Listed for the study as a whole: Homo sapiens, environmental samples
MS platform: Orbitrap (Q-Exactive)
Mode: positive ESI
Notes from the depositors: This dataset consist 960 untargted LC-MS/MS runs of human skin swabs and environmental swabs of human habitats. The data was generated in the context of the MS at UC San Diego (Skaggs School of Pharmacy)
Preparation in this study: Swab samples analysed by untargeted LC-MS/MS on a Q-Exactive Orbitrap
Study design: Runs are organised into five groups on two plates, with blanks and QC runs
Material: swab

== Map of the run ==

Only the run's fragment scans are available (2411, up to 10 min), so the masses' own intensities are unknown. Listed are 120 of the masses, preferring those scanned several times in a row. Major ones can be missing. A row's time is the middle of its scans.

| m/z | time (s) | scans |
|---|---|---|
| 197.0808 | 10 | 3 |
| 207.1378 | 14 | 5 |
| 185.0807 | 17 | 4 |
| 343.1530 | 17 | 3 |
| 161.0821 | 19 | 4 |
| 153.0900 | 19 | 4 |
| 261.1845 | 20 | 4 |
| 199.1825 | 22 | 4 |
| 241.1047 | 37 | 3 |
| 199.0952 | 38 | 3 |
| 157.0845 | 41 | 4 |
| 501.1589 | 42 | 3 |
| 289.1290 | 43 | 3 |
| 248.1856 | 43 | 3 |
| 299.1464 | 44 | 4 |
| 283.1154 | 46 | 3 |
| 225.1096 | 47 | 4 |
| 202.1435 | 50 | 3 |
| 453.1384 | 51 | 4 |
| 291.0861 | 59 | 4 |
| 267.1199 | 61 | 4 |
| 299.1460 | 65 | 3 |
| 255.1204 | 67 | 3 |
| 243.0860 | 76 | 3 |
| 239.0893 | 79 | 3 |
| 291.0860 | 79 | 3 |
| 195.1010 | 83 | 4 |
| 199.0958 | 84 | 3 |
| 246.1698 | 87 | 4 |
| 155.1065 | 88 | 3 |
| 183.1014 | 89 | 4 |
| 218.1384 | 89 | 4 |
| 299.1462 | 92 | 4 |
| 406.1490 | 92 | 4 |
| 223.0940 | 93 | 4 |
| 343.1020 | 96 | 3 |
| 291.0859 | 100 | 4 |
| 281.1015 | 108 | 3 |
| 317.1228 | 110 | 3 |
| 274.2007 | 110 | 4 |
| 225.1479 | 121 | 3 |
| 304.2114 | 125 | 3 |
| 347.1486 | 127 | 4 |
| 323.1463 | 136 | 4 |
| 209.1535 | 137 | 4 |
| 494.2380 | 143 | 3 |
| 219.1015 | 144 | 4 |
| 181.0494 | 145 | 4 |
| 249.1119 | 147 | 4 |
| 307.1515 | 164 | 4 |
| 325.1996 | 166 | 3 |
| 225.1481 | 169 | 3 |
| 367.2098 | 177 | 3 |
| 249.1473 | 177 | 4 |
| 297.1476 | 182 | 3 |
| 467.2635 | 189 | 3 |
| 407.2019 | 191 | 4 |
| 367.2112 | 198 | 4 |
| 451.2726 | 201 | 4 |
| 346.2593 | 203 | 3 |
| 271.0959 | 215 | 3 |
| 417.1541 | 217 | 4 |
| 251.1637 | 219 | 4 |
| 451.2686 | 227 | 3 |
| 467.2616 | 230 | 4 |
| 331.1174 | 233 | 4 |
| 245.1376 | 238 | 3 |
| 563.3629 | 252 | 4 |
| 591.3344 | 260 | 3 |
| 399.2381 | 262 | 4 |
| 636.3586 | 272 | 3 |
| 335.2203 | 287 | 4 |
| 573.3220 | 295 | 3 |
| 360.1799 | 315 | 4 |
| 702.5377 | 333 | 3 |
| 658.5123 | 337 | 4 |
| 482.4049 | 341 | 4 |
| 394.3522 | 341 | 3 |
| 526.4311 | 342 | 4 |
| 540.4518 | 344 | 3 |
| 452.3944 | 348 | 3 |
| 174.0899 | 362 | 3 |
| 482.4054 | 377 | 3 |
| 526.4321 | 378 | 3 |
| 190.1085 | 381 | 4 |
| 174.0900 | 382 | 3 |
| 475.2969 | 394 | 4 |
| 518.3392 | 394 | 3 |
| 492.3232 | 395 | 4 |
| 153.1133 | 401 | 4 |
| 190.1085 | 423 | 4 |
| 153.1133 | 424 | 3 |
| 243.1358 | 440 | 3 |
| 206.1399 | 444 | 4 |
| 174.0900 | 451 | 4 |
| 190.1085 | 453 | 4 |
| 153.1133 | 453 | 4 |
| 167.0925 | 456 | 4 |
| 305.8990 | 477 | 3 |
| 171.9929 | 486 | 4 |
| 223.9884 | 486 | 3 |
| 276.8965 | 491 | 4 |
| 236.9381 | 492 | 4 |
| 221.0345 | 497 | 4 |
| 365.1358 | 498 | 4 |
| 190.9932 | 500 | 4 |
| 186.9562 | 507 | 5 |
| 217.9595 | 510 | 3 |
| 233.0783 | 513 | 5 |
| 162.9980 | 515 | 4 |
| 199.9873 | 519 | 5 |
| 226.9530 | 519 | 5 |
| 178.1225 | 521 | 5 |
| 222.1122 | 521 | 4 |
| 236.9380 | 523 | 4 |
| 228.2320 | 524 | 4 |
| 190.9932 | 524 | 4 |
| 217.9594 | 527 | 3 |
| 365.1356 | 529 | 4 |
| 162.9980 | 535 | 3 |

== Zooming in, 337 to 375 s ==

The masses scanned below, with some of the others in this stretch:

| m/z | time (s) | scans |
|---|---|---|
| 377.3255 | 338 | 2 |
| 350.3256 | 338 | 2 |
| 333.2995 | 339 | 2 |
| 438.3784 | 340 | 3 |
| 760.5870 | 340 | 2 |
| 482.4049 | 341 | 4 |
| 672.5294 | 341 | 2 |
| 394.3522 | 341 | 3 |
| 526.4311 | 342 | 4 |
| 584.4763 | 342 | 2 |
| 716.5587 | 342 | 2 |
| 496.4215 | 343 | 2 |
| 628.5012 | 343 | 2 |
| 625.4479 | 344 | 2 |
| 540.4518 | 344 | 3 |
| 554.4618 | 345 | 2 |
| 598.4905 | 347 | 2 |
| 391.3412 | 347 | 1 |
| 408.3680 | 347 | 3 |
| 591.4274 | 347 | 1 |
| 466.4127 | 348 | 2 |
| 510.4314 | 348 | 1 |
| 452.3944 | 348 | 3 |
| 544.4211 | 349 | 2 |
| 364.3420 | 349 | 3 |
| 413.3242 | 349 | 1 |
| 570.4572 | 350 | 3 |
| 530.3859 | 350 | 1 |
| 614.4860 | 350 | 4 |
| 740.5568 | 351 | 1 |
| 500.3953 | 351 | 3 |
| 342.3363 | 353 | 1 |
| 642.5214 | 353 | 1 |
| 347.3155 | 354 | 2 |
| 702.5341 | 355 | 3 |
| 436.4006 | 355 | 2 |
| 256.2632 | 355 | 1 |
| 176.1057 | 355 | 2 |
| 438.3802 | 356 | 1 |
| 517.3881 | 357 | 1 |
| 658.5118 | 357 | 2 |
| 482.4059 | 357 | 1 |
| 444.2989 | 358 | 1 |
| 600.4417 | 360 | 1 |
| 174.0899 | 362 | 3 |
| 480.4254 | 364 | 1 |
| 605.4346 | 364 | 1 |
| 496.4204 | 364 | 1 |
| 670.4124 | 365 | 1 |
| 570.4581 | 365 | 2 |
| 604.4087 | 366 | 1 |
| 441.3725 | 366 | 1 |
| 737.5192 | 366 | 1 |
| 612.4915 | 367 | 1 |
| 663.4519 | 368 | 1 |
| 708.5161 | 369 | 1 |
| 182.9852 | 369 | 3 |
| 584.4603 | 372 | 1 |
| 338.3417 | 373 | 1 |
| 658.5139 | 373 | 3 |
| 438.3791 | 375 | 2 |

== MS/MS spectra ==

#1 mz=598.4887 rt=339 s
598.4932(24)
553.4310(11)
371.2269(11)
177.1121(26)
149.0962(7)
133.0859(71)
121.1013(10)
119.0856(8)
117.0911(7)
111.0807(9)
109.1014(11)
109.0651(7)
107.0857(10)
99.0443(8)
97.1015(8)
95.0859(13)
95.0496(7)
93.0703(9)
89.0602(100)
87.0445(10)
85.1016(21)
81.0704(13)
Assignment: [M+NH4]+ of C31H64O9; a weak lead is CCCCCCCCCCCCCCCOCCOCCOCCOCCOCCOCCOCCOCCO or something close to it. Class: Organooxygen compounds.
Peak assignments:
  81.0704 = C6H9+
  85.1016 = C6H13+
  87.0445 = C4H7O2+
  93.0703 = C7H9+
  95.0496 = C6H7O+
  95.0859 = C7H11+
  97.1015 = C7H13+
  99.0443 = C5H7O2+
  107.0857 = C8H11+
  109.0651 = C7H9O+
  109.1014 = C8H13+
  111.0807 = C7H11O+
  117.0911 = C6H13O2+
  119.0856 = C9H11+
  371.2269 = C16H35O9+
  553.4310 = C29H61O9+
  598.4932 = precursor
Chance of each structure for C31H64O9 [M+NH4]+:
  CCCCCCCCCCCCCCCOCCOCCOCCOCCOCCOCCOCCOCCO (0.35)
  something else (0.65)

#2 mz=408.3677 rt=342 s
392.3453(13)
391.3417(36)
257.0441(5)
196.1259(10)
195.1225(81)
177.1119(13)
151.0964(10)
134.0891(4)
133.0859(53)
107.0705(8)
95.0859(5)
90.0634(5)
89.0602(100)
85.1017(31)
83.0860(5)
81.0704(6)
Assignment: [M+NH4]+ of C22H46O5; a weak lead is 2-[2-[2-(2-tetradecoxyethoxy)ethoxy]ethoxy]ethanol, CCCCCCCCCCCCCCOCCOCCOCCOCCO or something close to it.
Peak assignments:
  81.0704 = C6H9+
  83.0860 = C6H11+
  85.1017 = C6H13+
  95.0859 = C7H11+
  107.0705 = C4H11O3+
  151.0964 = C6H15O4+
  195.1225 = C8H19O5+
  391.3417 = C22H47O5+

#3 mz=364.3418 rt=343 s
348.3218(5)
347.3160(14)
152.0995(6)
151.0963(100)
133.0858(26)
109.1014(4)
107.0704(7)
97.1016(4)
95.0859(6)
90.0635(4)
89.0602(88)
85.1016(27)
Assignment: [M+NH4]+ of C20H42O4; a weak lead is 2-[2-(2-tetradecoxyethoxy)ethoxy]ethanol, CCCCCCCCCCCCCCOCCOCCOCCO or something close to it. Class: Organooxygen compounds.
Peak assignments:
  85.1016 = C6H13+
  95.0859 = C7H11+
  97.1016 = C7H13+
  107.0704 = C4H11O3+
  109.1014 = C8H13+
  151.0963 = C6H15O4+
  347.3160 = C20H43O4+

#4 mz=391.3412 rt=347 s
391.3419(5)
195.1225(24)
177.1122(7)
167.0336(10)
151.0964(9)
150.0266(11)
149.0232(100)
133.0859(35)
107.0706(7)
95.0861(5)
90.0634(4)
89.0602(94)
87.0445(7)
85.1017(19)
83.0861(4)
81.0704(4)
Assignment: Comes out with scan 2, and the two masses fit one molecule, C22H46O5, as [M+NH4]+ there and [M+H]+ here. So this ion is probably C22H47O5+.
Peak assignments:
  81.0704 = C6H9+
  83.0861 = C6H11+
  85.1017 = C6H13+
  87.0445 = C4H7O2+
  95.0861 = C7H11+
  107.0706 = C4H11O3+
  151.0964 = C6H15O4+
  195.1225 = C8H19O5+
  391.3419 = precursor

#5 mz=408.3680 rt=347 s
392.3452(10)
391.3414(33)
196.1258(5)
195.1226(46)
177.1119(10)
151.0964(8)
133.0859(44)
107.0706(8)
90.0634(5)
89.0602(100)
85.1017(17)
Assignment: [M+NH4]+ of C22H46O5; a weak lead is 2-[2-[2-(2-tetradecoxyethoxy)ethoxy]ethoxy]ethanol, CCCCCCCCCCCCCCOCCOCCOCCOCCO or something close to it. Class: Organooxygen compounds.
Peak assignments:
  85.1017 = C6H13+
  107.0706 = C4H11O3+
  151.0964 = C6H15O4+
  195.1226 = C8H19O5+
  391.3414 = C22H47O5+

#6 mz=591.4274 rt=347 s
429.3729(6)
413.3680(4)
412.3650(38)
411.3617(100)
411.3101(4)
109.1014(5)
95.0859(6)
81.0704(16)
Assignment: [M+H]+ of C35H58O7; a weak lead is CCC(CCC(C)C1CCC2C3C(=O)C=C4CC(OC5OC(CO)C(O)C(O)C5O)CCC4(C)C3CCC12C)C(C)C or something close to it. Class: Steroids and steroid derivatives.
Peak assignments:
  81.0704 = C6H9+
  95.0859 = C7H11+
  109.1014 = C8H13+
  411.3101 = C24H43O5+
  411.3617 = C29H47O+
  429.3729 = C29H49O2+

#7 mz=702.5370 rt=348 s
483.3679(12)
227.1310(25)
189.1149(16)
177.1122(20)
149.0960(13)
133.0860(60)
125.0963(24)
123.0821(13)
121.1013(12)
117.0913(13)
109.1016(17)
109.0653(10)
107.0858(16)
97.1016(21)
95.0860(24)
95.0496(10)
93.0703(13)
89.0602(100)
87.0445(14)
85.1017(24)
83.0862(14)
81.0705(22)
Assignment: Ion formula probably C35H76NO12+. This scan alone may not settle the call.
Peak assignments:
  81.0705 = C6H9+
  83.0862 = C6H11+
  85.1017 = C6H13+
  87.0445 = C4H7O2+
  89.0602 = C4H9O2+
  93.0703 = C7H9+
  95.0496 = C6H7O+
  95.0860 = C7H11+
  97.1016 = C7H13+
  107.0858 = C8H11+
  109.0653 = C7H9O+
  109.1016 = C8H13+
  117.0913 = C6H13O2+
  177.1122 = C8H17O4+
  189.1149 = C12H15NO+•
  227.1310 = C15H17NO+•

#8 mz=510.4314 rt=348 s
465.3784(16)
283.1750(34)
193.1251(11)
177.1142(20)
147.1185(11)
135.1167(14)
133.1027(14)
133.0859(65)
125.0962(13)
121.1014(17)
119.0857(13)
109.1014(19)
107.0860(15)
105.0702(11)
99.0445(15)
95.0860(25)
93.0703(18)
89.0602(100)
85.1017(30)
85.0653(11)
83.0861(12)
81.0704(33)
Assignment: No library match. Formula: undetermined. By mass alone: 135.1167 C10H15+, 119.0857 C9H11+, 109.1014 C8H13+, 107.0860 C8H11+, 105.0702 C8H9+, 99.0445 C5H7O2+, 95.0860 C7H11+, 93.0703 C7H9+, 89.0602 C4H9O2+, 85.1017 C6H13+, 85.0653 C5H9O+, 83.0861 C6H11+, 81.0704 C6H9+. Possible markers: 89.0602 (polyethylene glycol unit).

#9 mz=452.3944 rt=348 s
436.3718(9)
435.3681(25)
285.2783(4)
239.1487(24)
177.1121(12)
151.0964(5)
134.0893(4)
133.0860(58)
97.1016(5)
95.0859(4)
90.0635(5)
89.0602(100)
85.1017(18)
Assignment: [M+NH4]+ of C24H50O6; a weak lead is CCCCCCCCCCCCCCOCCOCCOCCOCCOCCO or something close to it. Class: Organooxygen compounds.
Peak assignments:
  85.1017 = C6H13+
  95.0859 = C7H11+
  97.1016 = C7H13+
  151.0964 = C6H15O4+
  239.1487 = C10H23O6+
  435.3681 = C24H51O6+

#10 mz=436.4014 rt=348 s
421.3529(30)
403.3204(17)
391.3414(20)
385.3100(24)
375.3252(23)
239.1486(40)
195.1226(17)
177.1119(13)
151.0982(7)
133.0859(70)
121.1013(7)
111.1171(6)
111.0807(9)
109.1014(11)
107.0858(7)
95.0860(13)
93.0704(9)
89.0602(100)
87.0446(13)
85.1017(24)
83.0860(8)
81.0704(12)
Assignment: Ion formula probably C24H54NO5+. This scan alone may not settle the call.
Peak assignments:
  81.0704 = C6H9+
  83.0860 = C6H11+
  85.1017 = C6H13+
  87.0446 = C4H7O2+
  93.0704 = C7H9+
  95.0860 = C7H11+
  107.0858 = C8H11+
  109.1014 = C8H13+
  111.0807 = C7H11O+
  111.1171 = C8H15+
  195.1226 = C8H19O5+
  391.3414 = C22H47O5+
Chance of each structure for C24H50O5 [M+NH4]+:
  2-[2-[2-(2-hexadecoxyethoxy)ethoxy]ethoxy]ethanol, CCCCCCCCCCCCCCCCOCCOCCOCCOCCO (0.27)
  something else (0.73)

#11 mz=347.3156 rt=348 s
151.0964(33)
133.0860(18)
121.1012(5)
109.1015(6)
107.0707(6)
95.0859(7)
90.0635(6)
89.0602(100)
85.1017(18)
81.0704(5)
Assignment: Comes out with scan 3, and together they fit one molecule, C20H42O4, as [M+NH4]+ there and [M+H]+ here. [M+H]+ of C20H42O4; probably 2-[2-(2-tetradecoxyethoxy)ethoxy]ethanol, CCCCCCCCCCCCCCOCCOCCOCCO or a near isomer. Class: Organooxygen compounds.
Peak assignments:
  81.0704 = C6H9+
  85.1017 = C6H13+
  95.0859 = C7H11+
  107.0707 = C4H11O3+
  109.1015 = C8H13+
  151.0964 = C6H15O4+

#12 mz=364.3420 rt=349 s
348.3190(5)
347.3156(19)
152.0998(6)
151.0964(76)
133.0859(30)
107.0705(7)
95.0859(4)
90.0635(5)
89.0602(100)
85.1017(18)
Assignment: Appears at about the same time as scan 11, and the two masses fit one molecule, C20H42O4, as [M+H]+ there and [M+NH4]+ here. [M+NH4]+ of C20H42O4; a weak lead is 2-[2-(2-tetradecoxyethoxy)ethoxy]ethanol, CCCCCCCCCCCCCCOCCOCCOCCO or something close to it. Class: Organooxygen compounds.
Peak assignments:
  85.1017 = C6H13+
  95.0859 = C7H11+
  107.0705 = C4H11O3+
  151.0964 = C6H15O4+
  347.3156 = C20H43O4+

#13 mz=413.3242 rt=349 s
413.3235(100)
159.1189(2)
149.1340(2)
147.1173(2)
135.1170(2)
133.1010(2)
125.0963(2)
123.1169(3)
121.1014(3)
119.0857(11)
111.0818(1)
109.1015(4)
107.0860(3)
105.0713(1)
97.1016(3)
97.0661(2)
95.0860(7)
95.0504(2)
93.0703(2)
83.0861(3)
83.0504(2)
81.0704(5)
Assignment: Elutes with scan 2, and the two masses fit one molecule, C22H46O5, as [M+NH4]+ there and [M+Na]+ here. [M+Na]+ of C22H46O5; a weak lead is 2-[2-[2-(2-tetradecoxyethoxy)ethoxy]ethoxy]ethanol, CCCCCCCCCCCCCCOCCOCCOCCOCCO or something close to it. Class: Organooxygen compounds. Another ion of the same compound would help confirm this.
Peak assignments:
  81.0704 = C6H9+
  83.0861 = C6H11+
  93.0703 = C7H9+
  95.0860 = C7H11+
  97.1016 = C7H13+
  107.0860 = C8H11+
  109.1015 = C8H13+
  119.0857 = C9H11+
  123.1169 = C9H15+
  135.1170 = C10H15+
  147.1173 = C11H15+
  413.3235 = precursor

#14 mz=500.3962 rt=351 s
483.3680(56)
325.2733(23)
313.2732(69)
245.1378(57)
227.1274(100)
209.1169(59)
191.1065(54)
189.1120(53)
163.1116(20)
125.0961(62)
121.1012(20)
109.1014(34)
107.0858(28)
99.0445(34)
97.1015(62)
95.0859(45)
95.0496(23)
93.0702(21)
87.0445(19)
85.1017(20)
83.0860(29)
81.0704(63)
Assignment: Ion formula probably C28H54NO6+. This scan alone may not settle the call.
Peak assignments:
  81.0704 = C6H9+
  83.0860 = C6H11+
  85.1017 = C6H13+
  87.0445 = C4H7O2+
  93.0702 = C7H9+
  95.0496 = C6H7O+
  95.0859 = C7H11+
  97.1015 = C7H13+
  99.0445 = C5H7O2+
  107.0858 = C8H11+
  109.1014 = C8H13+
  163.1116 = C11H15O+
  189.1120 = C9H17O4+
  191.1065 = C12H15O2+
  209.1169 = C12H17O3+
  227.1274 = C12H19O4+
  245.1378 = C12H21O5+
  313.2732 = C19H37O3+
  325.2733 = C20H37O3+
  483.3680 = C28H51O6+

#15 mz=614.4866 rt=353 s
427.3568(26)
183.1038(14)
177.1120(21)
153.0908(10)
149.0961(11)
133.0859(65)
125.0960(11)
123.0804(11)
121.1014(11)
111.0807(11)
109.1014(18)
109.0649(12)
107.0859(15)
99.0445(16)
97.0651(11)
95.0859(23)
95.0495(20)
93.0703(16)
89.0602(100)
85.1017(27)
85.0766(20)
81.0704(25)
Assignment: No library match. Formula: undetermined. By mass alone: 111.0807 C7H11O+, 109.1014 C8H13+, 109.0649 C7H9O+, 107.0859 C8H11+, 99.0445 C5H7O2+, 97.0651 C6H9O+, 95.0859 C7H11+, 95.0495 C6H7O+, 93.0703 C7H9+, 89.0602 C4H9O2+, 85.1017 C6H13+, 85.0766 C4H9N2+, 81.0704 C6H9+. Possible markers: 89.0602 (polyethylene glycol unit).

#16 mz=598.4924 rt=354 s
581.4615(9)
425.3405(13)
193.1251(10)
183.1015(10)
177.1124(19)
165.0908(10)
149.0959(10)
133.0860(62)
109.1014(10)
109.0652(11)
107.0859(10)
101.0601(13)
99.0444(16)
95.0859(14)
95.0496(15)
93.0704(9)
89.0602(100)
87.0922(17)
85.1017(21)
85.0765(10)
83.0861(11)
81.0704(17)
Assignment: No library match. Formula: undetermined. By mass alone: 109.1014 C8H13+, 109.0652 C7H9O+, 107.0859 C8H11+, 101.0601 C5H9O2+, 99.0444 C5H7O2+, 95.0859 C7H11+, 95.0496 C6H7O+, 93.0704 C7H9+, 89.0602 C4H9O2+, 87.0922 C4H11N2+, 85.1017 C6H13+, 85.0765 C4H9N2+, 83.0861 C6H11+, 81.0704 C6H9+. Possible markers: 89.0602 (polyethylene glycol unit).

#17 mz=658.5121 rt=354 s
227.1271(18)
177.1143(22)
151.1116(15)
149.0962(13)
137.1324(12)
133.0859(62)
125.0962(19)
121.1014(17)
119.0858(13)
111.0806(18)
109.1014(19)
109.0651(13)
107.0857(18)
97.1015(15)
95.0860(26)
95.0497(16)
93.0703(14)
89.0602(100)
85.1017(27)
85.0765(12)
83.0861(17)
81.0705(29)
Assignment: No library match. Formula: undetermined. By mass alone: 151.1116 C10H15O+, 137.1324 C10H17+, 119.0858 C9H11+, 111.0806 C7H11O+, 109.1014 C8H13+, 109.0651 C7H9O+, 107.0857 C8H11+, 97.1015 C7H13+, 95.0860 C7H11+, 95.0497 C6H7O+, 93.0703 C7H9+, 89.0602 C4H9O2+, 85.1017 C6H13+, 85.0765 C4H9N2+, 83.0861 C6H11+, 81.0705 C6H9+. Possible markers: 89.0602 (polyethylene glycol unit).

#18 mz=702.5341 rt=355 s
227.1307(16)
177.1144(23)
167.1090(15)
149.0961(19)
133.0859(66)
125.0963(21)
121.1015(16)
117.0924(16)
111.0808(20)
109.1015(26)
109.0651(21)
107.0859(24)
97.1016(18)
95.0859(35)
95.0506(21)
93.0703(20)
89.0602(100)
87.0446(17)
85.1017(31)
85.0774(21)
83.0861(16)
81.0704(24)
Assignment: Ion formula probably C35H76NO12+. This scan alone may not settle the call.
Peak assignments:
  81.0704 = C6H9+
  83.0861 = C6H11+
  85.1017 = C6H13+
  87.0446 = C4H7O2+
  89.0602 = C4H9O2+
  93.0703 = C7H9+
  95.0859 = C7H11+
  97.1016 = C7H13+
  107.0859 = C8H11+
  109.0651 = C7H9O+
  109.1015 = C8H13+
  111.0808 = C7H11O+
  177.1144 = C11H15NO+•
  227.1307 = C15H17NO+•

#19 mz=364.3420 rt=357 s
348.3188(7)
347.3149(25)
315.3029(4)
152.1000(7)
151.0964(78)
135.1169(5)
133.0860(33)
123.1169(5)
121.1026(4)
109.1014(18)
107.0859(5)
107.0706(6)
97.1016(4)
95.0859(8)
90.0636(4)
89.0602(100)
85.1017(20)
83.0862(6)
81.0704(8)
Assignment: Comes out with scan 11, and the two masses fit one molecule, C20H42O4, as [M+H]+ there and [M+NH4]+ here. [M+NH4]+ of C20H42O4; a weak lead is 2-[2-(2-tetradecoxyethoxy)ethoxy]ethanol, CCCCCCCCCCCCCCOCCOCCOCCO or something close to it. Class: Organooxygen compounds.
Peak assignments:
  81.0704 = C6H9+
  83.0862 = C6H11+
  85.1017 = C6H13+
  95.0859 = C7H11+
  97.1016 = C7H13+
  107.0706 = C4H11O3+
  107.0859 = C8H11+
  109.1014 = C8H13+
  123.1169 = C9H15+
  135.1169 = C10H15+
  151.0964 = C6H15O4+
  347.3149 = C20H43O4+

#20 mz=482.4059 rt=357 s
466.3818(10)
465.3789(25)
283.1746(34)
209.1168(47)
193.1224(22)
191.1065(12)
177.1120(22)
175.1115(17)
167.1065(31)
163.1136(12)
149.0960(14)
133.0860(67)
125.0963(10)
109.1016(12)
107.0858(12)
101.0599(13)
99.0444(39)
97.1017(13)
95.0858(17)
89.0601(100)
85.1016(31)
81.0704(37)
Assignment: Likely formula C25H52O7 ([M+NH4]+, ion C25H56NO7+). Class: Organooxygen compounds. This scan alone may not settle the call.
Peak assignments:
  81.0704 = C6H9+
  85.1016 = C6H13+
  95.0858 = C7H11+
  97.1017 = C7H13+
  99.0444 = C5H7O2+
  101.0599 = C5H9O2+
  107.0858 = C8H11+
  109.1016 = C8H13+
  167.1065 = C10H15O2+
  175.1115 = C12H15O+
  191.1065 = C12H15O2+
  193.1224 = C12H17O2+
  209.1168 = C12H17O3+
  283.1746 = C12H27O7+
  465.3789 = C25H53O7+
Chance of each structure for C25H52O7 [M+NH4]+:
  CCCCCCCCCCCCCOCCOCCOCCOCCOCCOCCO (0.29)
  CC(C)CCCCCCCCCCOCCOCCOCCOCCOCCOCCO (0.07)
  something else (0.64)

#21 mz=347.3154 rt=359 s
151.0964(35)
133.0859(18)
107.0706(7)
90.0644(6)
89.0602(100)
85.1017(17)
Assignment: This mass peaks at the same time as that of scan 3, and together they fit one molecule, C20H42O4, as [M+NH4]+ there and [M+H]+ here. [M+H]+ of C20H42O4; probably 2-[2-(2-tetradecoxyethoxy)ethoxy]ethanol, CCCCCCCCCCCCCCOCCOCCOCCO or a near isomer. Class: Organooxygen compounds.
Peak assignments:
  85.1017 = C6H13+
  107.0706 = C4H11O3+
  151.0964 = C6H15O4+

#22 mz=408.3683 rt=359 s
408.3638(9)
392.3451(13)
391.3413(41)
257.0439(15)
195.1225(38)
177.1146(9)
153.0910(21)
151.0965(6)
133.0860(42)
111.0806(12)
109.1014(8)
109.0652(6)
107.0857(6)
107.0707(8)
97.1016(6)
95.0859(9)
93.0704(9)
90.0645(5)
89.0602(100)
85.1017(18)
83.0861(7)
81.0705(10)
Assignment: [M+NH4]+ of C22H46O5; a weak lead is 2-[2-[2-(2-tetradecoxyethoxy)ethoxy]ethoxy]ethanol, CCCCCCCCCCCCCCOCCOCCOCCOCCO or something close to it. Class: Organooxygen compounds.
Peak assignments:
  81.0705 = C6H9+
  83.0861 = C6H11+
  85.1017 = C6H13+
  93.0704 = C7H9+
  95.0859 = C7H11+
  97.1016 = C7H13+
  107.0707 = C4H11O3+
  107.0857 = C8H11+
  109.0652 = C7H9O+
  109.1014 = C8H13+
  111.0806 = C7H11O+
  151.0965 = C6H15O4+
  195.1225 = C8H19O5+
  391.3413 = C22H47O5+
  408.3638 = precursor

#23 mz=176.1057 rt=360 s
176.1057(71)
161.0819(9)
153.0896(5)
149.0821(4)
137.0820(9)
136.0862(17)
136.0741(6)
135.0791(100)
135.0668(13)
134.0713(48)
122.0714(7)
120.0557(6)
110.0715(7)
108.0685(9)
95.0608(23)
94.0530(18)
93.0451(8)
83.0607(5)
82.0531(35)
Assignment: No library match. Formula: undetermined. By mass alone: 137.0820 C6H9N4+, 134.0713 C7H8N3+, 122.0714 C6H8N3+, 120.0557 C6H6N3+, 110.0715 C5H8N3+.

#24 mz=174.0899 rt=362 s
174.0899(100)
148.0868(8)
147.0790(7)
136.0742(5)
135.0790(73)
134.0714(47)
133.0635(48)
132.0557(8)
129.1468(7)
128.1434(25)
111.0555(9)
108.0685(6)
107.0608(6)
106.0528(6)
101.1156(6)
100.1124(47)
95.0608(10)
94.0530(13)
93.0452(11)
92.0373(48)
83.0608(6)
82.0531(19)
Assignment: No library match. Formula: undetermined. By mass alone: 134.0714 C7H8N3+, 132.0557 C7H6N3+, 107.0608 C6H7N2+, 95.0608 C5H7N2+.

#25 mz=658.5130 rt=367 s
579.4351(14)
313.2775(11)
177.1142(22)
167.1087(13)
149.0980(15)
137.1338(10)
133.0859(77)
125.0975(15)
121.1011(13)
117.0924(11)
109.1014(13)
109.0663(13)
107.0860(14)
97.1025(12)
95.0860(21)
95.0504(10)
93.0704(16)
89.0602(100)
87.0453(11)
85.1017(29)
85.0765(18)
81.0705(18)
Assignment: Ion formula probably C33H72NO11+.
Peak assignments:
  81.0705 = C6H9+
  85.1017 = C6H13+
  89.0602 = C4H9O2+
  93.0704 = C7H9+
  95.0860 = C7H11+
  107.0860 = C8H11+
  109.1014 = C8H13+
  177.1142 = C11H15NO+•
  313.2775 = C22H35N+•

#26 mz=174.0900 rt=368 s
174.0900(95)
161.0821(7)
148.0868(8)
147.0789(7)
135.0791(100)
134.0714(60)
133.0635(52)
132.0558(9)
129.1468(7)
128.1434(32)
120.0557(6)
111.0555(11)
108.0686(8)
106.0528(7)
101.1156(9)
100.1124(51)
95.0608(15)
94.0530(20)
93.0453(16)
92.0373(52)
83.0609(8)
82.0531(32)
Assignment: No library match. Formula: undetermined. By mass alone: 161.0821 C8H9N4+, 134.0714 C7H8N3+, 132.0558 C7H6N3+, 120.0557 C6H6N3+, 95.0608 C5H7N2+.

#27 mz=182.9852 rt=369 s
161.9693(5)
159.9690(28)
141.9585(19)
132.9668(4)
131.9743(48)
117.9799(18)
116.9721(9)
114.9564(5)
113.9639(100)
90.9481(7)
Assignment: Reads as inorganic or metal-containing ion.

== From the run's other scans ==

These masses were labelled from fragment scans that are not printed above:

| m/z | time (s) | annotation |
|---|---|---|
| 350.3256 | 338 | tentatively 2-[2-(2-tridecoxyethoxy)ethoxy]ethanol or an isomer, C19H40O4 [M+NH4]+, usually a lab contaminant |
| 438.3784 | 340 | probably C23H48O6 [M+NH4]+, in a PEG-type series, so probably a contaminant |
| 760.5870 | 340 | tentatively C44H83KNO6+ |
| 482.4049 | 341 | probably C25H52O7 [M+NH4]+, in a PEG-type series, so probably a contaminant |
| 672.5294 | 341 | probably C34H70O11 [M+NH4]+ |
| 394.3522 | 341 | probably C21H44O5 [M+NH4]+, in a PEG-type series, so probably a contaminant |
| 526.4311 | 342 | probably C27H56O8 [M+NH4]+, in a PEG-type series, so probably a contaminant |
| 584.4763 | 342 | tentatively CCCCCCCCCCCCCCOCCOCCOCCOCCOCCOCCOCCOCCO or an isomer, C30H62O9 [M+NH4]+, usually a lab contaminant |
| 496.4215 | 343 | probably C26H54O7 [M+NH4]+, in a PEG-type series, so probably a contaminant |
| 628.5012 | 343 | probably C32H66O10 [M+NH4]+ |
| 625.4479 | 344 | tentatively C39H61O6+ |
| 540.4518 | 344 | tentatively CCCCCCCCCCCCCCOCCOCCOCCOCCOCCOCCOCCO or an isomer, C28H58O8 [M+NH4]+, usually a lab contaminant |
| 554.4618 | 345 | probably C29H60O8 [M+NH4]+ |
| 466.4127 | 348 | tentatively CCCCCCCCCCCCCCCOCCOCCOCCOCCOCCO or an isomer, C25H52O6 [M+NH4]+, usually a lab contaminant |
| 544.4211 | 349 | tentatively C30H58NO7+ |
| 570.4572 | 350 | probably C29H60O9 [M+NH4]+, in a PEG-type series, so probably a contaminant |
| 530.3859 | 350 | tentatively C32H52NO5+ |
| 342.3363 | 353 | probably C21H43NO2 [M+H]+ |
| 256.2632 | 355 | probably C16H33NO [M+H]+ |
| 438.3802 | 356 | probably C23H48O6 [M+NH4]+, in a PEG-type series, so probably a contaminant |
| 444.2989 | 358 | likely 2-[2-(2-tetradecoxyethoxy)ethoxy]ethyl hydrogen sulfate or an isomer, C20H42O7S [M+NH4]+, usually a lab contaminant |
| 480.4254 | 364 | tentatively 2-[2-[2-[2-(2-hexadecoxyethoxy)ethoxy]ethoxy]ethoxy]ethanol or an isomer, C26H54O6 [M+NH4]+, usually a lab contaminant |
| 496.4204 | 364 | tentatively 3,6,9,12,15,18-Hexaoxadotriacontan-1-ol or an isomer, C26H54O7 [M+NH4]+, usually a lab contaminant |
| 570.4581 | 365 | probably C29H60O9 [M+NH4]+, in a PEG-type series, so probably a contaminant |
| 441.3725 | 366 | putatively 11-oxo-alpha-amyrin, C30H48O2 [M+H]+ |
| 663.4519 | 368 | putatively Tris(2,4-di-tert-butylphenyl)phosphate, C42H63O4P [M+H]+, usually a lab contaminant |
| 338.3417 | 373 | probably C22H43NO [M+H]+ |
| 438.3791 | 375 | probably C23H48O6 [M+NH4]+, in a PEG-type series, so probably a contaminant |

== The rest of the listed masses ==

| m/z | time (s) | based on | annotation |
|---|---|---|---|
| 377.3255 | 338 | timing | probably [M+H]+ of the molecule that gives 394.3522 (C21H44O5), in a PEG-type series, so probably a contaminant |
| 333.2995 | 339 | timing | probably [M+H]+ of the molecule that gives 350.3256 (tentatively 2-[2-(2-tridecoxyethoxy)ethoxy]ethanol or an isomer), usually a lab contaminant |
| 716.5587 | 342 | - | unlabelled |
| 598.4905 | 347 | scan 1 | tentatively CCCCCCCCCCCCCCCOCCOCCOCCOCCOCCOCCOCCOCCO or an isomer, C31H64O9 [M+NH4]+, usually a lab contaminant |
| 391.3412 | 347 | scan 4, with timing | probably [M+H]+ of the molecule that gives 408.3680 (C22H46O5), usually a lab contaminant |
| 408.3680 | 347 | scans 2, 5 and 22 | tentatively 2-[2-[2-(2-tetradecoxyethoxy)ethoxy]ethoxy]ethanol or an isomer, C22H46O5 [M+NH4]+, usually a lab contaminant |
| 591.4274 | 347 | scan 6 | tentatively CCC(CCC(C)C1CCC2C3C(=O)C=C4CC(OC5OC(CO)C(O)C(O)C5O)CCC4(C)C3CCC12C)C(C)C or an isomer, C35H58O7 [M+H]+ |
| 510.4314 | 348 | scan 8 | unlabelled |
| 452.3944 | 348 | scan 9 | tentatively CCCCCCCCCCCCCCOCCOCCOCCOCCOCCO or an isomer, C24H50O6 [M+NH4]+, usually a lab contaminant |
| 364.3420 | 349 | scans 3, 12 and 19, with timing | probably [M+NH4]+ of the molecule that gives 347.3155 (likely 2-[2-(2-tetradecoxyethoxy)ethoxy]ethanol or an isomer), usually a lab contaminant |
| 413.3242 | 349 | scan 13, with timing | probably [M+Na]+ of the molecule that gives 408.3680 (C22H46O5), usually a lab contaminant |
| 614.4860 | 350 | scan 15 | unlabelled |
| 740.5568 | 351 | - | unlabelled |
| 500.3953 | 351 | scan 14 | tentatively C28H54NO6+ |
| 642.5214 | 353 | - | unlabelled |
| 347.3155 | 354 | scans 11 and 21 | likely 2-[2-(2-tetradecoxyethoxy)ethoxy]ethanol or an isomer, C20H42O4 [M+H]+, usually a lab contaminant |
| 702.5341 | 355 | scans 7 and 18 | tentatively C35H76NO12+ |
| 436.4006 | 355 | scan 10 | tentatively C24H54NO5+ |
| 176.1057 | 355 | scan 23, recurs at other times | unlabelled (perhaps background, or a peak's tail) |
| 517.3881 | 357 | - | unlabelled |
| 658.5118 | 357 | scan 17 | unlabelled |
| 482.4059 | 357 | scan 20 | probably C25H52O7 [M+NH4]+, in a PEG-type series, so probably a contaminant |
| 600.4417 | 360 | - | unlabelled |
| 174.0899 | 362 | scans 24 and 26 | unlabelled |
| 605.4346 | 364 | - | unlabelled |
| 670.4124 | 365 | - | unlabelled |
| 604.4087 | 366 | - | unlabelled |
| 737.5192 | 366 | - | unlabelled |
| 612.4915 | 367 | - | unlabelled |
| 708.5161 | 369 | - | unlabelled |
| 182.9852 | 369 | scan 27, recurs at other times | probably an inorganic or metal-containing ion (perhaps background, or a peak's tail) |
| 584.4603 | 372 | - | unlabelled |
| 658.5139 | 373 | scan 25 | tentatively C33H72NO11+ |

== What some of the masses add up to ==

- At 338 s, 2 masses probably come from one molecule, tentatively 2-[2-(2-tridecoxyethoxy)ethoxy]ethanol or an isomer (C19H40O4), usually a lab contaminant: 350.3256 [M+NH4]+ and 333.2995 [M+H]+.
- At 341 s, 2 masses probably come from one molecule, C21H44O5, in a PEG-type series, so probably a contaminant: 394.3522 [M+NH4]+ and 377.3255 [M+H]+.
- At 347 s, 3 masses probably come from one molecule, tentatively 2-[2-[2-(2-tetradecoxyethoxy)ethoxy]ethoxy]ethanol or an isomer (C22H46O5), usually a lab contaminant: 408.3680 [M+NH4]+, 391.3412 [M+H]+ and 413.3242 [M+Na]+.
- At 354 s, 2 masses probably come from one molecule, likely 2-[2-(2-tetradecoxyethoxy)ethoxy]ethanol or an isomer (C20H42O4), usually a lab contaminant: 347.3155 [M+H]+ and 364.3420 [M+NH4]+.